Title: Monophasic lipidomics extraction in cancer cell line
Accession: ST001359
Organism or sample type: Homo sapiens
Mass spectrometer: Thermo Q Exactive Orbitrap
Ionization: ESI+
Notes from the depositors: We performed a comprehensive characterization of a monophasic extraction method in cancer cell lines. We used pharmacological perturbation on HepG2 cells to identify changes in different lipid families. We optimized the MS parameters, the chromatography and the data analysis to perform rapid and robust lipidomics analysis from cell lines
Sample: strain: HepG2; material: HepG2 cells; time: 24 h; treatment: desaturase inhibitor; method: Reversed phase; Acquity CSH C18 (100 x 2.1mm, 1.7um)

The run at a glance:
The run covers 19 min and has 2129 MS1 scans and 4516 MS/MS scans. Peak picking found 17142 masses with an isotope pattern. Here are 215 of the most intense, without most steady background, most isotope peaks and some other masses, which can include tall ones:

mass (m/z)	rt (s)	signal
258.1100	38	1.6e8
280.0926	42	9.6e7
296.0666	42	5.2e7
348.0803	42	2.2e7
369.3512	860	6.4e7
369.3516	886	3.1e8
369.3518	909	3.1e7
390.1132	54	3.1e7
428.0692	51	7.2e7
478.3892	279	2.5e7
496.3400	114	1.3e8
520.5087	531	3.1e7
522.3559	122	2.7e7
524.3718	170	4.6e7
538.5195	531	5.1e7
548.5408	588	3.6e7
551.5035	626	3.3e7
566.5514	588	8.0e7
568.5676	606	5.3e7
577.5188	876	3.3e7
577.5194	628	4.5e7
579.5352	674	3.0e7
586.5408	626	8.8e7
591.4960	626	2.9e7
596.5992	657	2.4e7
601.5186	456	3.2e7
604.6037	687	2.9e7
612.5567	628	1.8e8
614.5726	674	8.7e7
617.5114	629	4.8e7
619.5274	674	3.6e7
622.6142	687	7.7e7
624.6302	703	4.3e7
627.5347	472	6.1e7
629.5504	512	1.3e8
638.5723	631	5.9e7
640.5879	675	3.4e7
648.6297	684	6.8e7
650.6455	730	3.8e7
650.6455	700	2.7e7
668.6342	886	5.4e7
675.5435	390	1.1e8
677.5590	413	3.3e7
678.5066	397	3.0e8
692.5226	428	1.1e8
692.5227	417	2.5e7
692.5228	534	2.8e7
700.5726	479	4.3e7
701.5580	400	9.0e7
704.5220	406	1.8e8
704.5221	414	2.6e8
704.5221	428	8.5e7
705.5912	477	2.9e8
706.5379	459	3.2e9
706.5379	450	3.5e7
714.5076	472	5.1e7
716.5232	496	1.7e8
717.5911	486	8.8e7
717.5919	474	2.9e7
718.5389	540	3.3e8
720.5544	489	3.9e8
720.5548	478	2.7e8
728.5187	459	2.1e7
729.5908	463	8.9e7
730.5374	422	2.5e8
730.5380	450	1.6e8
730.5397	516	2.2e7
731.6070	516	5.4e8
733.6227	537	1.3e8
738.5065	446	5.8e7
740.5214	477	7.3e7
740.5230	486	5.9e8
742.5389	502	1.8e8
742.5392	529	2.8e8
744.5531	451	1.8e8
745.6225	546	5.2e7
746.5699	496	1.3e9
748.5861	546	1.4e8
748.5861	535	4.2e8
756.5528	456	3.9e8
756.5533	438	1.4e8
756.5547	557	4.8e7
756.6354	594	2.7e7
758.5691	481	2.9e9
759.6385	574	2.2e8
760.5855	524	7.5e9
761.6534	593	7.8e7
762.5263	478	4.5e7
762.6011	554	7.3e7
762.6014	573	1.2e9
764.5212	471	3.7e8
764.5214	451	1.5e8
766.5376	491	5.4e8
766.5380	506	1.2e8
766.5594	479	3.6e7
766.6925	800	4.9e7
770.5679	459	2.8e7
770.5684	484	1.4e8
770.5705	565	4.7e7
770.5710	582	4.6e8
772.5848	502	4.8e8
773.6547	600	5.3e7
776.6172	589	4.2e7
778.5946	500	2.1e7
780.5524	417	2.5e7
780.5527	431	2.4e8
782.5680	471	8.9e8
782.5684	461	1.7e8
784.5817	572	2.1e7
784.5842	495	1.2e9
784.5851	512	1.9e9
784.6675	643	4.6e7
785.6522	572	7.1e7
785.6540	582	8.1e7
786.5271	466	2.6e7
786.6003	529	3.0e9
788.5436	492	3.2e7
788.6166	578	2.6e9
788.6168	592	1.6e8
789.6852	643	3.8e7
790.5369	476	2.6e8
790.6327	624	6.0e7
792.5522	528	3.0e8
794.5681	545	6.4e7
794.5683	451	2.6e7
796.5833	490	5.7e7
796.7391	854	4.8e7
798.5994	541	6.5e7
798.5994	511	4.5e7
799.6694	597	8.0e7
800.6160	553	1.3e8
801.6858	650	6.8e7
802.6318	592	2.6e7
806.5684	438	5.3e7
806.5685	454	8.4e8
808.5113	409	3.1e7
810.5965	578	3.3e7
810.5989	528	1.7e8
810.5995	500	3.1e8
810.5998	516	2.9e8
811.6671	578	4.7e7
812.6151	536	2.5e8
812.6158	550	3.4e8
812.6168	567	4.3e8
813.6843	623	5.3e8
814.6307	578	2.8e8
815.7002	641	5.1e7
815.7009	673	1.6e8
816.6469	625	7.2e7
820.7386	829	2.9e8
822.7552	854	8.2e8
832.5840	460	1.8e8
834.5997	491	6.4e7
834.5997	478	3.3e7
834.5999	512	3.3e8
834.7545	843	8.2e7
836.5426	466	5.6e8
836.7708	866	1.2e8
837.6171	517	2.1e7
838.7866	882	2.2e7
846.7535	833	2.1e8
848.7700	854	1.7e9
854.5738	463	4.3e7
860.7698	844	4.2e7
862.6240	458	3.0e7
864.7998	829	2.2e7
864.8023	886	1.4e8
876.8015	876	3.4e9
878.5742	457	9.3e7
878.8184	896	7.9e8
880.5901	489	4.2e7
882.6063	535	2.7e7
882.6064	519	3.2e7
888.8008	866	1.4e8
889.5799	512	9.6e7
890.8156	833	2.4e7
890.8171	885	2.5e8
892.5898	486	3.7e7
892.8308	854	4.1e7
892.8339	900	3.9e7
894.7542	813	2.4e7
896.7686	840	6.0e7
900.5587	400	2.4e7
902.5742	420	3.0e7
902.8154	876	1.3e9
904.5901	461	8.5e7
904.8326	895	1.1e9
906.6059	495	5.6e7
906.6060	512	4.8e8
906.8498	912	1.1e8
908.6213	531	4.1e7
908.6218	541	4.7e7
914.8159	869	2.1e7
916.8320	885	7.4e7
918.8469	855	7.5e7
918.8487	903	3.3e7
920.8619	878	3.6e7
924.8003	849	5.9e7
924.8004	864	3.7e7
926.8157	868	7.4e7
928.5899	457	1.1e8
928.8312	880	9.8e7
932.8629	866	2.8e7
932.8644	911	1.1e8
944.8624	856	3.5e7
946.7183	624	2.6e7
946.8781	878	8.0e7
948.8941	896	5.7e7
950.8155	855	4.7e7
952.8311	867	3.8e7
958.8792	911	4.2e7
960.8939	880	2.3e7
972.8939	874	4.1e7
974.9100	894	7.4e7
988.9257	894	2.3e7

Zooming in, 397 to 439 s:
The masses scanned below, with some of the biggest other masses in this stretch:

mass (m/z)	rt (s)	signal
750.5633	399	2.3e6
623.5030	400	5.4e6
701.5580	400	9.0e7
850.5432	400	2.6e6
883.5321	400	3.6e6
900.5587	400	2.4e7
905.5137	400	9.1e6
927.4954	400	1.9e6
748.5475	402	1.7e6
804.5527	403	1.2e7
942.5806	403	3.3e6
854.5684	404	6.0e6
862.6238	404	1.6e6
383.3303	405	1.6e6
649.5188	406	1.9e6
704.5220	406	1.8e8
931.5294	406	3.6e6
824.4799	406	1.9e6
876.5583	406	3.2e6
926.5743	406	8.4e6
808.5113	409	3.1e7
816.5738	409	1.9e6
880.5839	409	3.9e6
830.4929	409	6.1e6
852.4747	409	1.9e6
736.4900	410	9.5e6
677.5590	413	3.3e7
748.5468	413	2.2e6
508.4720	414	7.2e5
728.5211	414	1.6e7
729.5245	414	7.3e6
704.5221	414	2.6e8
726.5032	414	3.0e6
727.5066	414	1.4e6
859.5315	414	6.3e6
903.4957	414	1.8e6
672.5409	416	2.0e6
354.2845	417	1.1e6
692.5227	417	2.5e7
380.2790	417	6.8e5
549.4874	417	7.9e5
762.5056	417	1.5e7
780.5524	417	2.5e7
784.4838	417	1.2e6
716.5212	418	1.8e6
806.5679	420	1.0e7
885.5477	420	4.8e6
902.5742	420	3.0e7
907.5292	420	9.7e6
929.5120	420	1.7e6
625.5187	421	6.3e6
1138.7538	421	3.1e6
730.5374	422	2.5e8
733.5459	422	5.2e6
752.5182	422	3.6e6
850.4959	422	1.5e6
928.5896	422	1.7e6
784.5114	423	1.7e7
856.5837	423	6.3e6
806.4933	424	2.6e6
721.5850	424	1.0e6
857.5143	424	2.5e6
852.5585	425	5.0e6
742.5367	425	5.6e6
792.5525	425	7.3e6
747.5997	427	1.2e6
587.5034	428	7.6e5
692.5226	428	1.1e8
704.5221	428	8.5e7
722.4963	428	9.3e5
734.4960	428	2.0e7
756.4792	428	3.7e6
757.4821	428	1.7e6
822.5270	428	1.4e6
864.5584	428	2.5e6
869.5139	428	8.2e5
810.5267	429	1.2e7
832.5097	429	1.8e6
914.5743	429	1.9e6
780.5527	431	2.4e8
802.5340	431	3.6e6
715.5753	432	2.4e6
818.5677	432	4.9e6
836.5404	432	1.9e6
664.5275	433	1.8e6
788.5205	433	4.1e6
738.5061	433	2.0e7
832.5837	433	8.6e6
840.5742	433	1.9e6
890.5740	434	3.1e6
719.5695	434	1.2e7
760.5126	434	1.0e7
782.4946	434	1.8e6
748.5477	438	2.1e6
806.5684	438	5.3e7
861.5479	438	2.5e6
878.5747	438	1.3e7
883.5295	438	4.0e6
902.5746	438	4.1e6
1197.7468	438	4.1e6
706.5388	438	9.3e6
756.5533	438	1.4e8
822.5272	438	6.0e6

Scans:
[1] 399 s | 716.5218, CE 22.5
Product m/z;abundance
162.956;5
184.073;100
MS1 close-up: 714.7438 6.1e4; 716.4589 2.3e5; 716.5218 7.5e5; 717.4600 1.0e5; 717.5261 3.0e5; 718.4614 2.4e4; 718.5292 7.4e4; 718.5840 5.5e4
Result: Composition C39H75NO8P+; not identified further. Likely class: Glycerophospholipids.
Annotated peaks:
  184.073 = C5H15NO4P+

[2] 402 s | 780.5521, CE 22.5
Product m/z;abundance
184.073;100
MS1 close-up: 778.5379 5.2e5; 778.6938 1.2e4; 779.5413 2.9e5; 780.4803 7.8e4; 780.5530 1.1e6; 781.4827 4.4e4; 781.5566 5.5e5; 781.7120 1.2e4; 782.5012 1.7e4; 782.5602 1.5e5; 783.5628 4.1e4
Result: Lipid: PC 36:5 (C44H78NO8P, [M+H]+).
Annotated peaks:
  184.073 = C5H15NO4P+

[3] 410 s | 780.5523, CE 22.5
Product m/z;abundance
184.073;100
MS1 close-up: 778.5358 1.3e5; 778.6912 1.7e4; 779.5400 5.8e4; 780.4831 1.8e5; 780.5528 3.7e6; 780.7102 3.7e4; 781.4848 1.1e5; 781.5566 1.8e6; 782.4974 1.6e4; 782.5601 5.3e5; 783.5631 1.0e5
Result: Ion C44H79NO8P+, likely [M+H]+ of C44H78NO8P; structure open. Likely class: Glycerophospholipids.
Annotated peaks:
  184.073 = C5H15NO4P+

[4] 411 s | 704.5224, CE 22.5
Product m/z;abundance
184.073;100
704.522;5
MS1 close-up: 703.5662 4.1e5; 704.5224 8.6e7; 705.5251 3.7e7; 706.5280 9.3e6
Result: Ion C38H75NO8P+, likely [M+H]+ of C38H74NO8P; structure open. Likely class: Glycerophospholipids.
Annotated peaks:
  704.522 = C38H75NO8P+ (precursor)
  184.073 = C5H15NO4P+

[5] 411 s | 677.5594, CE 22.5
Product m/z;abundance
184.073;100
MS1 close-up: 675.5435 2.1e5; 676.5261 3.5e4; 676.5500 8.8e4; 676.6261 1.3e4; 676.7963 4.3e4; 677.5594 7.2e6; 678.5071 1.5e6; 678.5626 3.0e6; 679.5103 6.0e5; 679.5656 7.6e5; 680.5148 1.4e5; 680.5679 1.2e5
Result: Likely the lipid SM 32:0;O2 (C37H77N2O6P, [M+H]+).
Annotated peaks:
  184.073 = C5H15NO4P+

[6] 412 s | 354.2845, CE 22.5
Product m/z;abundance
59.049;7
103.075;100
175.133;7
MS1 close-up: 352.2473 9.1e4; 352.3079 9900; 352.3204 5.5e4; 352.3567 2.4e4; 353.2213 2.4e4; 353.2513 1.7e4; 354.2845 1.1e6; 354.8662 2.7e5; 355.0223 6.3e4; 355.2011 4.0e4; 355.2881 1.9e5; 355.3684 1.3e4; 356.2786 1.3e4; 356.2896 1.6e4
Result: Ion C17H40NO6+, likely [M+NH4]+ of C17H36O6; structure open. Likely class: Organooxygen compounds.
Annotated peaks:
  175.133 = C9H19O3+
  103.075 = C5H11O2+
  59.049 = C3H7O+
Possible structures for C17H36O6 [M+NH4]+ (probability):
  0.28 CCCCOCCOCCOCOCCOCCOCCCC
  0.72 something else

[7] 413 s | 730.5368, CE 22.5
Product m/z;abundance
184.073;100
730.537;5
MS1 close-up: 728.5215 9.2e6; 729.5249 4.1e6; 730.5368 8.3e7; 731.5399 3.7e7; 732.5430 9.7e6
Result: Composition C40H77NO8P+; not identified further. Likely class: Glycerophospholipids.
Annotated peaks:
  730.537 = C40H77NO8P+ (precursor)
  184.073 = C5H15NO4P+

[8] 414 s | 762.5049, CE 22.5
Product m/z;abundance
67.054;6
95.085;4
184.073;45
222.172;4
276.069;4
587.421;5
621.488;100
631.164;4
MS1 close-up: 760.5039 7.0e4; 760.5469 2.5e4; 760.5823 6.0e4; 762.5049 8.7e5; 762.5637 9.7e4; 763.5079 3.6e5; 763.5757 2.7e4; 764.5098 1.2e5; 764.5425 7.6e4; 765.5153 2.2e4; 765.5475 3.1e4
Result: Composition C43H73NO8P+; not identified further. Likely class: Glycerophospholipids.
Annotated peaks:
  621.488 = C41H65O4+
  587.421 = C36H60O4P+
  184.073 = C5H15NO4P+
  95.085 = C7H11+
  67.054 = C5H7+

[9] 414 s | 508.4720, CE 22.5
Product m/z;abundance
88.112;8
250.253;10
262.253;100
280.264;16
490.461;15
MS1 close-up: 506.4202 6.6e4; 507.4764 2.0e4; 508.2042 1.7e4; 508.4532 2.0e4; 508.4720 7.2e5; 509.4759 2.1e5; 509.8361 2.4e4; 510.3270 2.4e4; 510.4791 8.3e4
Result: A weak lead: Cer 32:2;O2, C32H61NO3, [M+H]+.
Annotated peaks:
  490.461 = C32H60NO2+ (H2O lost)
  280.264 = C18H34NO+
  262.253 = C18H32N+
  250.253 = C17H32N+
  88.112 = C5H14N+

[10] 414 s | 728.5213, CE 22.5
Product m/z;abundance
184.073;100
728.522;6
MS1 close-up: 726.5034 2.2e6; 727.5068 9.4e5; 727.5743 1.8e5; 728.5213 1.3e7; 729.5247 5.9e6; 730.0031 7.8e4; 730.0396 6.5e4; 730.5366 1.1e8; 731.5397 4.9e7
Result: [M+H]+ of PC 32:3, C40H74NO8P.
Annotated peaks:
  728.522 = C40H75NO8P+ (precursor)
  184.073 = C5H15NO4P+

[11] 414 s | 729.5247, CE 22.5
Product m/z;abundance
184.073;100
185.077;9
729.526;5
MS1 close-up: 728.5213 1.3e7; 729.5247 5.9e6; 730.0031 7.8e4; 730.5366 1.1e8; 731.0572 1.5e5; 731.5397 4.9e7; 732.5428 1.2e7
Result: Likely the lipid PC 32:3 (C40H74NO8P, [M+H]+). The selected precursor is its M+1 isotope peak.

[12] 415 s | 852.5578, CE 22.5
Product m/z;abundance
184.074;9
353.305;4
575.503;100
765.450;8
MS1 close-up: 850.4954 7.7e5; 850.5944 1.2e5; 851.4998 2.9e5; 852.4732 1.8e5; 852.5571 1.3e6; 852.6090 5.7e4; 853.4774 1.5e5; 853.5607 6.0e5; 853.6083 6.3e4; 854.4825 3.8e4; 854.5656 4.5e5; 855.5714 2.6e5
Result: Ion C43H83NO13P+, likely [M+NH4]+ of C43H79O13P; structure open. Likely class: Glycerophospholipids.
Annotated peaks:
  575.503 = C37H67O4+
  353.305 = C22H41O3+
  184.074 = C5H15NO4P+

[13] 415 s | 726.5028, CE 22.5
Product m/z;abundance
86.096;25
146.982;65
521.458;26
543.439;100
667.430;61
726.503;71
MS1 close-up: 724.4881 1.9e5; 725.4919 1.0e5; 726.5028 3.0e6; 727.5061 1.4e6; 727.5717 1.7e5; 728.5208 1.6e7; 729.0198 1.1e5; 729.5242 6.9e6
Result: Elutes with scan 4, and the two masses fit one molecule, C38H74NO8P, as [M+H]+ there and [M+Na]+ here. [M+Na]+ of PC 30:1, C38H74NO8P.
Annotated peaks:
  726.503 = C38H74NNaO8P+ (precursor)
  667.430 = C35H65NaO8P+ (C3H9N lost)
  521.458 = C33H61O4+
  146.982 = C2H5NaO4P+
  86.096 = C5H12N+

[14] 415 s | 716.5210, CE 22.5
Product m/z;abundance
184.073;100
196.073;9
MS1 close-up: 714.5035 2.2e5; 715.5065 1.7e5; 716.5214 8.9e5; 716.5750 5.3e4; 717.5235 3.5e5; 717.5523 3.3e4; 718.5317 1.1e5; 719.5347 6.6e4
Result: Tentative composition C39H75NO8P+. Likely class: Glycerophospholipids. This scan alone may not settle the call.
Annotated peaks:
  196.073 = C6H15NO4P+
  184.073 = C5H15NO4P+

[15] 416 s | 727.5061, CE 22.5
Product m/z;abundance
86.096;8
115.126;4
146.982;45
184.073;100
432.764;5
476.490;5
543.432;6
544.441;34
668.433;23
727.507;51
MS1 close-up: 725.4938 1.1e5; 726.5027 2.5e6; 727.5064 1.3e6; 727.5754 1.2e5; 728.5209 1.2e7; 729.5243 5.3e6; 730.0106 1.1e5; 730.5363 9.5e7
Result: Composition C38H74NNaO8P+; not identified further. Likely class: Glycerophospholipids. The selected precursor is its M+1 isotope peak.

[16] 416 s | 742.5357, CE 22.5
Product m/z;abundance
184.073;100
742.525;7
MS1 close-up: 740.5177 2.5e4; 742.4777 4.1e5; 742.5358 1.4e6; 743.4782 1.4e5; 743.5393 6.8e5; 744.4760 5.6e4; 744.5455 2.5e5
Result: Tentative composition C41H77NO8P+.
Annotated peaks:
  184.073 = C5H15NO4P+

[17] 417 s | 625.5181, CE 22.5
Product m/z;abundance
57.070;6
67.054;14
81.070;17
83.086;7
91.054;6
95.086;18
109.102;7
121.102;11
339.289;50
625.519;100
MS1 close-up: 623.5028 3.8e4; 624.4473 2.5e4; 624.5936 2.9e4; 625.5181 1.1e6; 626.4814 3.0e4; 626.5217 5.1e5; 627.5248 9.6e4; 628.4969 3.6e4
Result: Formula candidates: C41H69O4+, score 0.68. The first would be C41H68O4 as [M+H]+. If C41H69O4+: fragment formulas: 339.289 C21H39O3+, 121.102 C9H13+, 109.102 C8H13+, 95.086 C7H11+, 91.054 C7H7+, 83.086 C6H11+, 81.070 C6H9+, 67.054 C5H7+, 57.070 C4H9+. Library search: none.

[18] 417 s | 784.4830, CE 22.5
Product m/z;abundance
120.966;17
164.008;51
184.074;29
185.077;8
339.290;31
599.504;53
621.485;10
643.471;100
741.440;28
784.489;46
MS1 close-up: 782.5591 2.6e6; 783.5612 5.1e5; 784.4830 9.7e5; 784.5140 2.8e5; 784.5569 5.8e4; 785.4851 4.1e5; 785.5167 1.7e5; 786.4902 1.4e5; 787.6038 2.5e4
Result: Tentative composition C43H72NNaO8P+. Likely class: Glycerophospholipids.
Annotated peaks:
  784.489 = C43H72NNaO8P+ (precursor)
  339.290 = C21H39O3+
  164.008 = C2H8NNaO4P+

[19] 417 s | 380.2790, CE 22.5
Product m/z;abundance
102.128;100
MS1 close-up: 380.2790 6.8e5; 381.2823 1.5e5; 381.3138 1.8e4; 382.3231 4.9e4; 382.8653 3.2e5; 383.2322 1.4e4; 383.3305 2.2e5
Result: Tentative composition C22H38NO4+.
Annotated peaks:
  102.128 = C6H16N+

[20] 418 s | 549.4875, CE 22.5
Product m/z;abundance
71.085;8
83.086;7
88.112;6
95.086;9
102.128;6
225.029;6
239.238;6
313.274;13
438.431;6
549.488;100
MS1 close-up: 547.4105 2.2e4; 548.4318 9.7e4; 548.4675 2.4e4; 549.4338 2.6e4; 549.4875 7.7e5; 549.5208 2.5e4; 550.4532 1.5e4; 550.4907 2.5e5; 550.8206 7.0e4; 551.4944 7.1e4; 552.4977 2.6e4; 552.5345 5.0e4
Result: Tentative composition C35H65O4+. This scan alone may not settle the call.
Annotated peaks:
  549.488 = C35H65O4+ (precursor)
  313.274 = C19H37O3+
  239.238 = C16H31O+
  95.086 = C7H11+
  83.086 = C6H11+
  71.085 = C5H11+

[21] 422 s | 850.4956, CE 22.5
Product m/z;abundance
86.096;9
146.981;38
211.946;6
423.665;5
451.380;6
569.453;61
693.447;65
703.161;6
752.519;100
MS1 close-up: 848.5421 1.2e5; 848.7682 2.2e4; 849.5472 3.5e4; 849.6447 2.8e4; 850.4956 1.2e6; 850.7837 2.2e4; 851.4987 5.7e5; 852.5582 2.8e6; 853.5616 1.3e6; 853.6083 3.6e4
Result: Mass differences fit H3PO4 to 752.519. Fragments with one fitting formula: 86.096 C5H12N+. No confident formula. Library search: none.

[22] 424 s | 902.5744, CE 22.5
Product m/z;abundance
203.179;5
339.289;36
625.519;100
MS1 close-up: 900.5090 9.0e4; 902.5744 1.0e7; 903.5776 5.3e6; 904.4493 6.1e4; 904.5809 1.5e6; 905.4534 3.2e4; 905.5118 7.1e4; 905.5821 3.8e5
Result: Lipid: PI 38:5 (C47H81O13P, [M+NH4]+).
Annotated peaks:
  339.289 = C21H39O3+
  203.179 = C15H23+

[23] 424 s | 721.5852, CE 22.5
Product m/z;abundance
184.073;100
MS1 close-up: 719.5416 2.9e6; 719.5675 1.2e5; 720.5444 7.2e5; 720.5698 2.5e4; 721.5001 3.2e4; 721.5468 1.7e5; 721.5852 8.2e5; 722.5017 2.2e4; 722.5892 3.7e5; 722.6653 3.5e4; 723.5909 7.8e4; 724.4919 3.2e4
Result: Tentative composition C39H82N2O7P+.
Annotated peaks:
  184.073 = C5H15NO4P+

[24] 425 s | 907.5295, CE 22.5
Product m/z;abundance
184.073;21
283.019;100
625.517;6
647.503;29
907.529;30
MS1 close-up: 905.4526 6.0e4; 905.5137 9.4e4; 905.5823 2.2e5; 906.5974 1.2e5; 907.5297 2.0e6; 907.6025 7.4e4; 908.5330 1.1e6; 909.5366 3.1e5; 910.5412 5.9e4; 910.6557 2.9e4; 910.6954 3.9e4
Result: Comes out with scan 22, and the two masses fit one molecule, C47H81O13P, as [M+NH4]+ there and [M+Na]+ here. So this ion is probably C47H81NaO13P+.
Annotated peaks:
  907.529 = C47H81NaO13P+ (precursor)
  283.019 = C6H13NaO9P+

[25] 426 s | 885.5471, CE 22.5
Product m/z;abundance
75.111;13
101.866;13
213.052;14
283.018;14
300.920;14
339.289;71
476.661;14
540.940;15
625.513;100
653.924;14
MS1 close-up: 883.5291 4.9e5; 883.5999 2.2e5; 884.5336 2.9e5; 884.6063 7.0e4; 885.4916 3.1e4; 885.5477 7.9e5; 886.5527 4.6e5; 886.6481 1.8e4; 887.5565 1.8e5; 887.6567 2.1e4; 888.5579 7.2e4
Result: Elutes with scan 22, and together they fit one molecule, C47H81O13P, as [M+NH4]+ there and [M+H]+ here. [M+H]+ of PI 38:5, C47H81O13P. Another ion of the same compound would help confirm this.
Annotated peaks:
  339.289 = C21H39O3+
  213.052 = C6H14O6P+

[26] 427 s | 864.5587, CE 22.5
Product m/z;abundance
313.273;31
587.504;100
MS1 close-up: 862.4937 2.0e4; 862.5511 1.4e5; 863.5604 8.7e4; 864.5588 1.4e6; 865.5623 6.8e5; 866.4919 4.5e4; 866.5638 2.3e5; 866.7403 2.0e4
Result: Fragments are those of a phosphatidylinositol. Mass fits PI 35:3, C44H79O13P, as [M+NH4]+.
Annotated peaks:
  587.504 = C38H67O4+
  313.273 = C19H37O3+

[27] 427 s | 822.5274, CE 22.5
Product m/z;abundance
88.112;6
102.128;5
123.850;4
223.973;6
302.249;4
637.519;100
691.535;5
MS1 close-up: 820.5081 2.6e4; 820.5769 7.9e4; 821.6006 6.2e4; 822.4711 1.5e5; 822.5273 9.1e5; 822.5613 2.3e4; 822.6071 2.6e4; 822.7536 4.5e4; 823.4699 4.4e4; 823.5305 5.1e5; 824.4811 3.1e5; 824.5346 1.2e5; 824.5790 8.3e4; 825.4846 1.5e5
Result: Level 3: PS 39:6 | C45H76NO10P | [M+H]+. Sum composition; the individual chains are not resolved.
Annotated peaks:
  302.249 = C20H32NO+
  102.128 = C6H16N+
  88.112 = C5H14N+

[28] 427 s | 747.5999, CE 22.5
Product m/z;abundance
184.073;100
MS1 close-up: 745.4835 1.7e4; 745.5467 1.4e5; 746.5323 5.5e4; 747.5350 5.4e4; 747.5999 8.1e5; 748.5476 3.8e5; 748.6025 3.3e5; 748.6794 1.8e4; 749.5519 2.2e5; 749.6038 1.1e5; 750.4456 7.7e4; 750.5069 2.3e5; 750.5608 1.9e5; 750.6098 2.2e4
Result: Ion C41H84N2O7P+, likely [M+H]+ of C41H83N2O7P; structure open.
Annotated peaks:
  184.073 = C5H15NO4P+

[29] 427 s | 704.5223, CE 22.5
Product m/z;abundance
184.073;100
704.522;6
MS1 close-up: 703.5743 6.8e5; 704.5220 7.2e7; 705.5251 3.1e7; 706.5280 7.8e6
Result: Ion C38H75NO8P+, likely [M+H]+ of C38H74NO8P; structure open. Likely class: Glycerophospholipids.
Annotated peaks:
  704.522 = C38H75NO8P+ (precursor)
  184.073 = C5H15NO4P+

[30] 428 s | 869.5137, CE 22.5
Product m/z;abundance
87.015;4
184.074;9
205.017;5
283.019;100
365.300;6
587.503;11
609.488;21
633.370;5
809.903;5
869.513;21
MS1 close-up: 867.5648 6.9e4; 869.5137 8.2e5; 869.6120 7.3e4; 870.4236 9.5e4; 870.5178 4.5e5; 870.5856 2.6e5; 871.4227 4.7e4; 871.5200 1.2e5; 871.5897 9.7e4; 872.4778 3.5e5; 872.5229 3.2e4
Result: Appears at about the same time as scan 26, and the two masses fit one molecule, C44H79O13P, as [M+NH4]+ there and [M+Na]+ here. A weak lead: PI 35:3, C44H79O13P, [M+Na]+.
Annotated peaks:
  869.513 = C44H79NaO13P+ (precursor)
  365.300 = C21H42NaO3+
  283.019 = C6H13NaO9P+

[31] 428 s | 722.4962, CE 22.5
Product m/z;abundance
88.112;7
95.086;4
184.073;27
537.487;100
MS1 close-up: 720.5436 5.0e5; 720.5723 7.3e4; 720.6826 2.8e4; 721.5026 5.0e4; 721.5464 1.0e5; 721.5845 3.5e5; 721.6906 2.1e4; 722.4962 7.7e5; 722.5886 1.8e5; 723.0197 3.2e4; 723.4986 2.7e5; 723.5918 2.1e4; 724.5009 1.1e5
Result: Fragments are those of a phosphatidylserine. Mass fits PS 31:0, C37H72NO10P, as [M+H]+. Only the total of carbons and double bonds is known.
Annotated peaks:
  537.487 = C34H65O4+
  95.086 = C7H11+
  88.112 = C5H14N+

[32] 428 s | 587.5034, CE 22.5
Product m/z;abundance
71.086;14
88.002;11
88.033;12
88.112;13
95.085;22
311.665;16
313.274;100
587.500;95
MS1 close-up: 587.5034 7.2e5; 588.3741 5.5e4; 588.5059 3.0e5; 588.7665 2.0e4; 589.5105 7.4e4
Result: Appears at about the same time as scan 26, which has this ion among its fragments, so it may be a piece formed before the scan. From this scan alone: Fragments with one fitting formula: 95.085 C7H11+, 88.112 C5H14N+, 71.086 C5H11+. No confident formula. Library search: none.

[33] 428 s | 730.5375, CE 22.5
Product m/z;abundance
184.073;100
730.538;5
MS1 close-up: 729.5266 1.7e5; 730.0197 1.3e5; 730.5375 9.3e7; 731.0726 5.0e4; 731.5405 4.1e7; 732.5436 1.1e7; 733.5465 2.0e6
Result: Composition C40H77NO8P+; not identified further. Likely class: Glycerophospholipids.
Annotated peaks:
  730.538 = C40H77NO8P+ (precursor)
  184.073 = C5H15NO4P+

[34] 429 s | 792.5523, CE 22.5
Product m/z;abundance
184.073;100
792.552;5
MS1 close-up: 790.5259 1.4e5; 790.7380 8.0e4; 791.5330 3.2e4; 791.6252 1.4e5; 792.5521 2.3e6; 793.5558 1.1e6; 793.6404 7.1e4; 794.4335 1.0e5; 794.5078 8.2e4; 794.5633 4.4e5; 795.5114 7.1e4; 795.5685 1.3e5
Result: Tentative composition C45H79NO8P+. Likely class: Glycerophospholipids.
Annotated peaks:
  792.552 = C45H79NO8P+ (precursor)
  184.073 = C5H15NO4P+

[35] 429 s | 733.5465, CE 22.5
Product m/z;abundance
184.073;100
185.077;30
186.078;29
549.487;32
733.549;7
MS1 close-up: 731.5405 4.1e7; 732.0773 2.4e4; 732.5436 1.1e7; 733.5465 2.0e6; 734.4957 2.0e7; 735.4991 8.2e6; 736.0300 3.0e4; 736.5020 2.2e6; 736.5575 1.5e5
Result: A weak lead: PC 29:0, C37H74NO8P, [M+CH3CN+H]+. Another ion of the same compound would help confirm this.
Annotated peaks:
  733.549 = C39H78N2O8P+ (precursor)
  184.073 = C5H15NO4P+

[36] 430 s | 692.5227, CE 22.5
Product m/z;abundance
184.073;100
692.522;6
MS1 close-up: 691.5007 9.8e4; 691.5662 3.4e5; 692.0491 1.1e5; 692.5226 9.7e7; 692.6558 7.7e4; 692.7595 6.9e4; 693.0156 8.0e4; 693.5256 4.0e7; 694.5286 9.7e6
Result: Ion C37H75NO8P+, likely [M+H]+ of C37H74NO8P; structure open. Likely class: Glycerophospholipids.
Annotated peaks:
  692.522 = C37H75NO8P+ (precursor)
  184.073 = C5H15NO4P+

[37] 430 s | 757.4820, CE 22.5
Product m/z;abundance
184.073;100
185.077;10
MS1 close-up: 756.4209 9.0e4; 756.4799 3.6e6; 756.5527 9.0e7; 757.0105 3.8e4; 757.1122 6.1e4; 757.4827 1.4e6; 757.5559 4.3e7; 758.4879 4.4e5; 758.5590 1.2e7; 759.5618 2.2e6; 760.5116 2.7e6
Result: Composition C38H72NNaO10P+; not identified further. Likely class: Glycerophospholipids. The selected precursor is its M+1 isotope peak. The spectrum may be mixed.

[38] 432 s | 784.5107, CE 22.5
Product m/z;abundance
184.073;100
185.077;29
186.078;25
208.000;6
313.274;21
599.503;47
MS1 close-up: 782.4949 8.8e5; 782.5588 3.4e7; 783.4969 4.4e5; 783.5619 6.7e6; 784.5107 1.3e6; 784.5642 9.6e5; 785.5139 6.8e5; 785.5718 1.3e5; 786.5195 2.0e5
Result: Lipid: PS 36:4 (C42H74NO10P, [M+H]+). Sum composition; the individual chains are not resolved.
Annotated peaks:
  599.503 = C39H67O4+
  313.274 = C19H37O3+
  208.000 = C5H7NO6P+

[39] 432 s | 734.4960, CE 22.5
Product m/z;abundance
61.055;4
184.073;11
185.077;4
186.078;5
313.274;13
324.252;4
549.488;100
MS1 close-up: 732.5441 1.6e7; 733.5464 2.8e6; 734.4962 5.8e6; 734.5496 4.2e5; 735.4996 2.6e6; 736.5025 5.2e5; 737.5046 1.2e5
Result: Lipid: PS 32:1 (C38H72NO10P, [M+H]+). Sum composition; the individual chains are not resolved.
Annotated peaks:
  549.488 = C35H65O4+
  324.252 = C19H34NO3+
  313.274 = C19H37O3+

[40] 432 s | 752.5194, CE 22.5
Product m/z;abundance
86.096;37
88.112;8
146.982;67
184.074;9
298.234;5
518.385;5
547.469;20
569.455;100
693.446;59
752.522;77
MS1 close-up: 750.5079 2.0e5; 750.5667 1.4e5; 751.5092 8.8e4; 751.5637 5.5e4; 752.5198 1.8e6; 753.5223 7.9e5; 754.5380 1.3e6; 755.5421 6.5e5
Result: Ion C40H76NNaO8P+, likely [M+Na]+ of C40H76NO8P; structure open. Likely class: Glycerophospholipids.
Annotated peaks:
  752.522 = C40H76NNaO8P+ (precursor)
  693.446 = C37H67NaO8P+ (C3H9N lost)
  518.385 = C31H52NO5+
  298.234 = C15H33NNaO3+
  146.982 = C2H5NaO4P+
  88.112 = C5H14N+
  86.096 = C5H12N+

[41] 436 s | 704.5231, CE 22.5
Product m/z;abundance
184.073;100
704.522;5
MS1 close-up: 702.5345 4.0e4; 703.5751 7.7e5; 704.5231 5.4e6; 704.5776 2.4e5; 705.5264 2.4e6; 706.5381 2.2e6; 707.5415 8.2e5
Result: [M+H]+ of PC 30:1, C38H74NO8P. This scan alone may not settle the call.
Annotated peaks:
  704.522 = C38H75NO8P+ (precursor)
  184.073 = C5H15NO4P+

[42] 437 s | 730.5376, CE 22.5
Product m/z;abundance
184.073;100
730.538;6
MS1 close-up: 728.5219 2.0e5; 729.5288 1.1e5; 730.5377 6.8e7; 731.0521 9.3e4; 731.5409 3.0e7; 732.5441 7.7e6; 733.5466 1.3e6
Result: Comes out with scan 40, and together they fit one molecule, C40H76NO8P, as [M+Na]+ there and [M+H]+ here. The ion is then C40H77NO8P+.
Annotated peaks:
  730.538 = C40H77NO8P+ (precursor)
  184.073 = C5H15NO4P+

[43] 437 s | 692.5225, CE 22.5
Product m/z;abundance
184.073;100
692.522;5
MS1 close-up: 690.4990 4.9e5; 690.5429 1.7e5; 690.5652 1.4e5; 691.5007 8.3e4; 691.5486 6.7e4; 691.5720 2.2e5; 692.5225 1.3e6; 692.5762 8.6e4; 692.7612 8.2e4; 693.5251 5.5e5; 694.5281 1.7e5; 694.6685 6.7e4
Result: Fragments are those of a phosphatidylcholine. Mass fits PC 29:0, C37H74NO8P, as [M+H]+.
Annotated peaks:
  692.522 = C37H75NO8P+ (precursor)
  184.073 = C5H15NO4P+

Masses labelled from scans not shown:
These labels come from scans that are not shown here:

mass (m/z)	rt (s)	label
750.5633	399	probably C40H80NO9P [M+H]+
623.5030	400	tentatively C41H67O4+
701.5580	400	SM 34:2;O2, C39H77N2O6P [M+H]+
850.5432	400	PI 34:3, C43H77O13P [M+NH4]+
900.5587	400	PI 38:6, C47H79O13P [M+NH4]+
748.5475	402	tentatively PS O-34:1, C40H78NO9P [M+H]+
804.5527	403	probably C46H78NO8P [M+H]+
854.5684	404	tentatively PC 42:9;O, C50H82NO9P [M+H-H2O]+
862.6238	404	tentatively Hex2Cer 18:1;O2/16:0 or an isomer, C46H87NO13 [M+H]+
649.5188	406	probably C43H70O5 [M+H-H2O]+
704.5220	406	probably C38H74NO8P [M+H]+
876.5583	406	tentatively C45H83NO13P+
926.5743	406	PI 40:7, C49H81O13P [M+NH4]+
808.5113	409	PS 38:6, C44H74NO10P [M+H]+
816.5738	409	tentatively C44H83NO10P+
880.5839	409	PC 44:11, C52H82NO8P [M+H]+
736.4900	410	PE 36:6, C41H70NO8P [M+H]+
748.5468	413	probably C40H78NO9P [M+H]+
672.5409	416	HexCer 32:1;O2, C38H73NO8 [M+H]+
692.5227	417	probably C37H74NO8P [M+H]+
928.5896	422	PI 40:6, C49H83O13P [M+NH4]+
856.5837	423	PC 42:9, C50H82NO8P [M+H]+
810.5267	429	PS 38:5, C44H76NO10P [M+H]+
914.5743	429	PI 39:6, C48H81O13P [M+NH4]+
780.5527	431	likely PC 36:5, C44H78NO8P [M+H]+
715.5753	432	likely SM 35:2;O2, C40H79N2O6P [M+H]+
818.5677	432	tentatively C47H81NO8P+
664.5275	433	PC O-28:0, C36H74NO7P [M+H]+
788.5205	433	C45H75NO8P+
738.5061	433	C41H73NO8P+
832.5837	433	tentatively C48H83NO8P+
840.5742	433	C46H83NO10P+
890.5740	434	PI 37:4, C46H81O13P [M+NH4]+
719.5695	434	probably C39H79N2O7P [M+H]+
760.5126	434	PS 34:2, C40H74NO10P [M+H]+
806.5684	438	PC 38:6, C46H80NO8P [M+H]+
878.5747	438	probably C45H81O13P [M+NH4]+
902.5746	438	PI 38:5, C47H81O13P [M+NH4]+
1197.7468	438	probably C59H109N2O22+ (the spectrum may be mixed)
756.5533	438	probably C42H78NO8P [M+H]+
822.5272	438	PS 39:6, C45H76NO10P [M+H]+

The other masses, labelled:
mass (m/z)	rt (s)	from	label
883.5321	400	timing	probably [M+H]+ of the molecule that gives 900.5587 (PI 38:6)
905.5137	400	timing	probably [M+Na]+ of the molecule that gives 900.5587 (PI 38:6)
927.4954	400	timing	probably [M+2Na-H]+ of the molecule that gives 900.5587 (PI 38:6)
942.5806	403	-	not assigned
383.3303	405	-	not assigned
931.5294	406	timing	probably [M+Na]+ of the molecule that gives 926.5743 (PI 40:7)
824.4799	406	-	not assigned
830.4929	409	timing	probably [M+Na]+ of the molecule that gives 808.5113 (PS 38:6)
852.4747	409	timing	probably [M+2Na-H]+ of the molecule that gives 808.5113 (PS 38:6)
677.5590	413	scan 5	likely SM 32:0;O2, C37H77N2O6P [M+H]+
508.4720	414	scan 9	tentatively Cer 32:2;O2, C32H61NO3 [M+H]+
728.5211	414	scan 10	PC 32:3, C40H74NO8P [M+H]+
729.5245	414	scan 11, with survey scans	probably an isotope peak of 728.5211
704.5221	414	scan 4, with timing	probably [M+H]+ of the molecule that gives 726.5032 (PC 30:1)
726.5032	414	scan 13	PC 30:1, C38H74NO8P [M+Na]+
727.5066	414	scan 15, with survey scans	probably an isotope peak of 726.5032
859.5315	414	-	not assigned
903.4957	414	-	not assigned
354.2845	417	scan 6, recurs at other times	probably C17H36O6 [M+NH4]+ (perhaps background, or a peak's tail)
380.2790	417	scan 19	tentatively C22H38NO4+
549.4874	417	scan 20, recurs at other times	tentatively C35H65O4+ (perhaps background, or a peak's tail)
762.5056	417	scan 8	C43H73NO8P+
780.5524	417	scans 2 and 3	PC 36:5, C44H78NO8P [M+H]+
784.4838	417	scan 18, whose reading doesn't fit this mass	not assigned
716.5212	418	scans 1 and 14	C39H75NO8P+
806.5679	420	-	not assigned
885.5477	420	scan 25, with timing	probably [M+H]+ of the molecule that gives 902.5742 (PI 38:5)
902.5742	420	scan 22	PI 38:5, C47H81O13P [M+NH4]+
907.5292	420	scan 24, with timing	probably [M+Na]+ of the molecule that gives 902.5742 (PI 38:5)
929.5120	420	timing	probably [M+2Na-H]+ of the molecule that gives 902.5742 (PI 38:5)
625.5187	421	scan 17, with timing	probably an in-source fragment of the molecule that gives 902.5742 (PI 38:5)
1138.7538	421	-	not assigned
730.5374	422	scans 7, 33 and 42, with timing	probably [M+H]+ of the molecule that gives 752.5182 (C40H76NO8P)
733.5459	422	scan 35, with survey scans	probably an isotope peak of 730.5374, and not the ion that its scan alone suggests
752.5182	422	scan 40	probably C40H76NO8P [M+Na]+
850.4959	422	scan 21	not assigned
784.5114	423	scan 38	PS 36:4, C42H74NO10P [M+H]+
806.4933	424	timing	probably [M+Na]+ of the molecule that gives 784.5114 (PS 36:4)
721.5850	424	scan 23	tentatively C39H82N2O7P+
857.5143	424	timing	probably [M+Na]+ of the molecule that gives 852.5585 (C43H79O13P)
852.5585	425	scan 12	probably C43H79O13P [M+NH4]+
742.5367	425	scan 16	tentatively C41H77NO8P+
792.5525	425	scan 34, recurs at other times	tentatively C45H79NO8P+ (perhaps background, or a peak's tail)
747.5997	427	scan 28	probably C41H83N2O7P [M+H]+
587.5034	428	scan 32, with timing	probably an in-source fragment of the molecule that gives 864.5584 (PI 35:3)
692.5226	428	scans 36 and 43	PC 29:0, C37H74NO8P [M+H]+
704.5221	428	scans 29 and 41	likely PC 30:1, C38H74NO8P [M+H]+
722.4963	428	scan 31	PS 31:0, C37H72NO10P [M+H]+
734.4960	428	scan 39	PS 32:1, C38H72NO10P [M+H]+
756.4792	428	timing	probably [M+Na]+ of the molecule that gives 734.4960 (PS 32:1)
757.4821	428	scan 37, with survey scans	probably an isotope peak of 756.4792
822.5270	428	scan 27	PS 39:6, C45H76NO10P [M+H]+
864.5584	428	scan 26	PI 35:3, C44H79O13P [M+NH4]+
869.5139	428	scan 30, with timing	probably [M+Na]+ of the molecule that gives 864.5584 (PI 35:3)
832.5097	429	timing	probably [M+Na]+ of the molecule that gives 810.5267 (PS 38:5)
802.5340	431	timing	probably [M+Na]+ of the molecule that gives 780.5527 (likely PC 36:5)
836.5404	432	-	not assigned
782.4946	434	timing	probably [M+Na]+ of the molecule that gives 760.5126 (PS 34:2)
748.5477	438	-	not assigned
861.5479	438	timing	probably [M+H]+ of the molecule that gives 878.5747 (C45H81O13P)
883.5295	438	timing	probably [M+Na]+ of the molecule that gives 878.5747 (C45H81O13P)
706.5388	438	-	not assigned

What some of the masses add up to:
- At 400 s, 4 masses probably come from one molecule, PI 38:6 (C47H79O13P): 900.5587 [M+NH4]+, 883.5321 [M+H]+, 905.5137 [M+Na]+ and 927.4954 [M+2Na-H]+.
- At 406 s, 2 masses probably come from one molecule, PI 40:7 (C49H81O13P): 926.5743 [M+NH4]+ and 931.5294 [M+Na]+.
- At 409 s, 3 masses probably come from one molecule, PS 38:6 (C44H74NO10P): 808.5113 [M+H]+, 830.4929 [M+Na]+ and 852.4747 [M+2Na-H]+.
- At 414 s, 2 masses probably come from one molecule, PC 30:1 (C38H74NO8P): 726.5032 [M+Na]+ and 704.5221 [M+H]+.
- At 420 s, 5 masses probably come from one molecule, PI 38:5 (C47H81O13P): 902.5742 [M+NH4]+, 885.5477 [M+H]+, 907.5292 [M+Na]+, 929.5120 [M+2Na-H]+ and 625.5187 fragment.
- At 422 s, 2 masses probably come from one molecule, C40H76NO8P: 752.5182 [M+Na]+ and 730.5374 [M+H]+.
- At 423 s, 2 masses probably come from one molecule, PS 36:4 (C42H74NO10P): 784.5114 [M+H]+ and 806.4933 [M+Na]+.
- At 425 s, 2 masses probably come from one molecule, C43H79O13P: 852.5585 [M+NH4]+ and 857.5143 [M+Na]+.
- At 428 s, 2 masses probably come from one molecule, PS 32:1 (C38H72NO10P): 734.4960 [M+H]+ and 756.4792 [M+Na]+.
- At 428 s, 3 masses probably come from one molecule, PI 35:3 (C44H79O13P): 864.5584 [M+NH4]+, 869.5139 [M+Na]+ and 587.5034 fragment.
- At 429 s, 2 masses probably come from one molecule, PS 38:5 (C44H76NO10P): 810.5267 [M+H]+ and 832.5097 [M+Na]+.
- At 431 s, 2 masses probably come from one molecule, likely PC 36:5 (C44H78NO8P): 780.5527 [M+H]+ and 802.5340 [M+Na]+.
- At 434 s, 2 masses probably come from one molecule, PS 34:2 (C40H74NO10P): 760.5126 [M+H]+ and 782.4946 [M+Na]+.
- At 438 s, 3 masses probably come from one molecule, C45H81O13P: 878.5747 [M+NH4]+, 861.5479 [M+H]+ and 883.5295 [M+Na]+.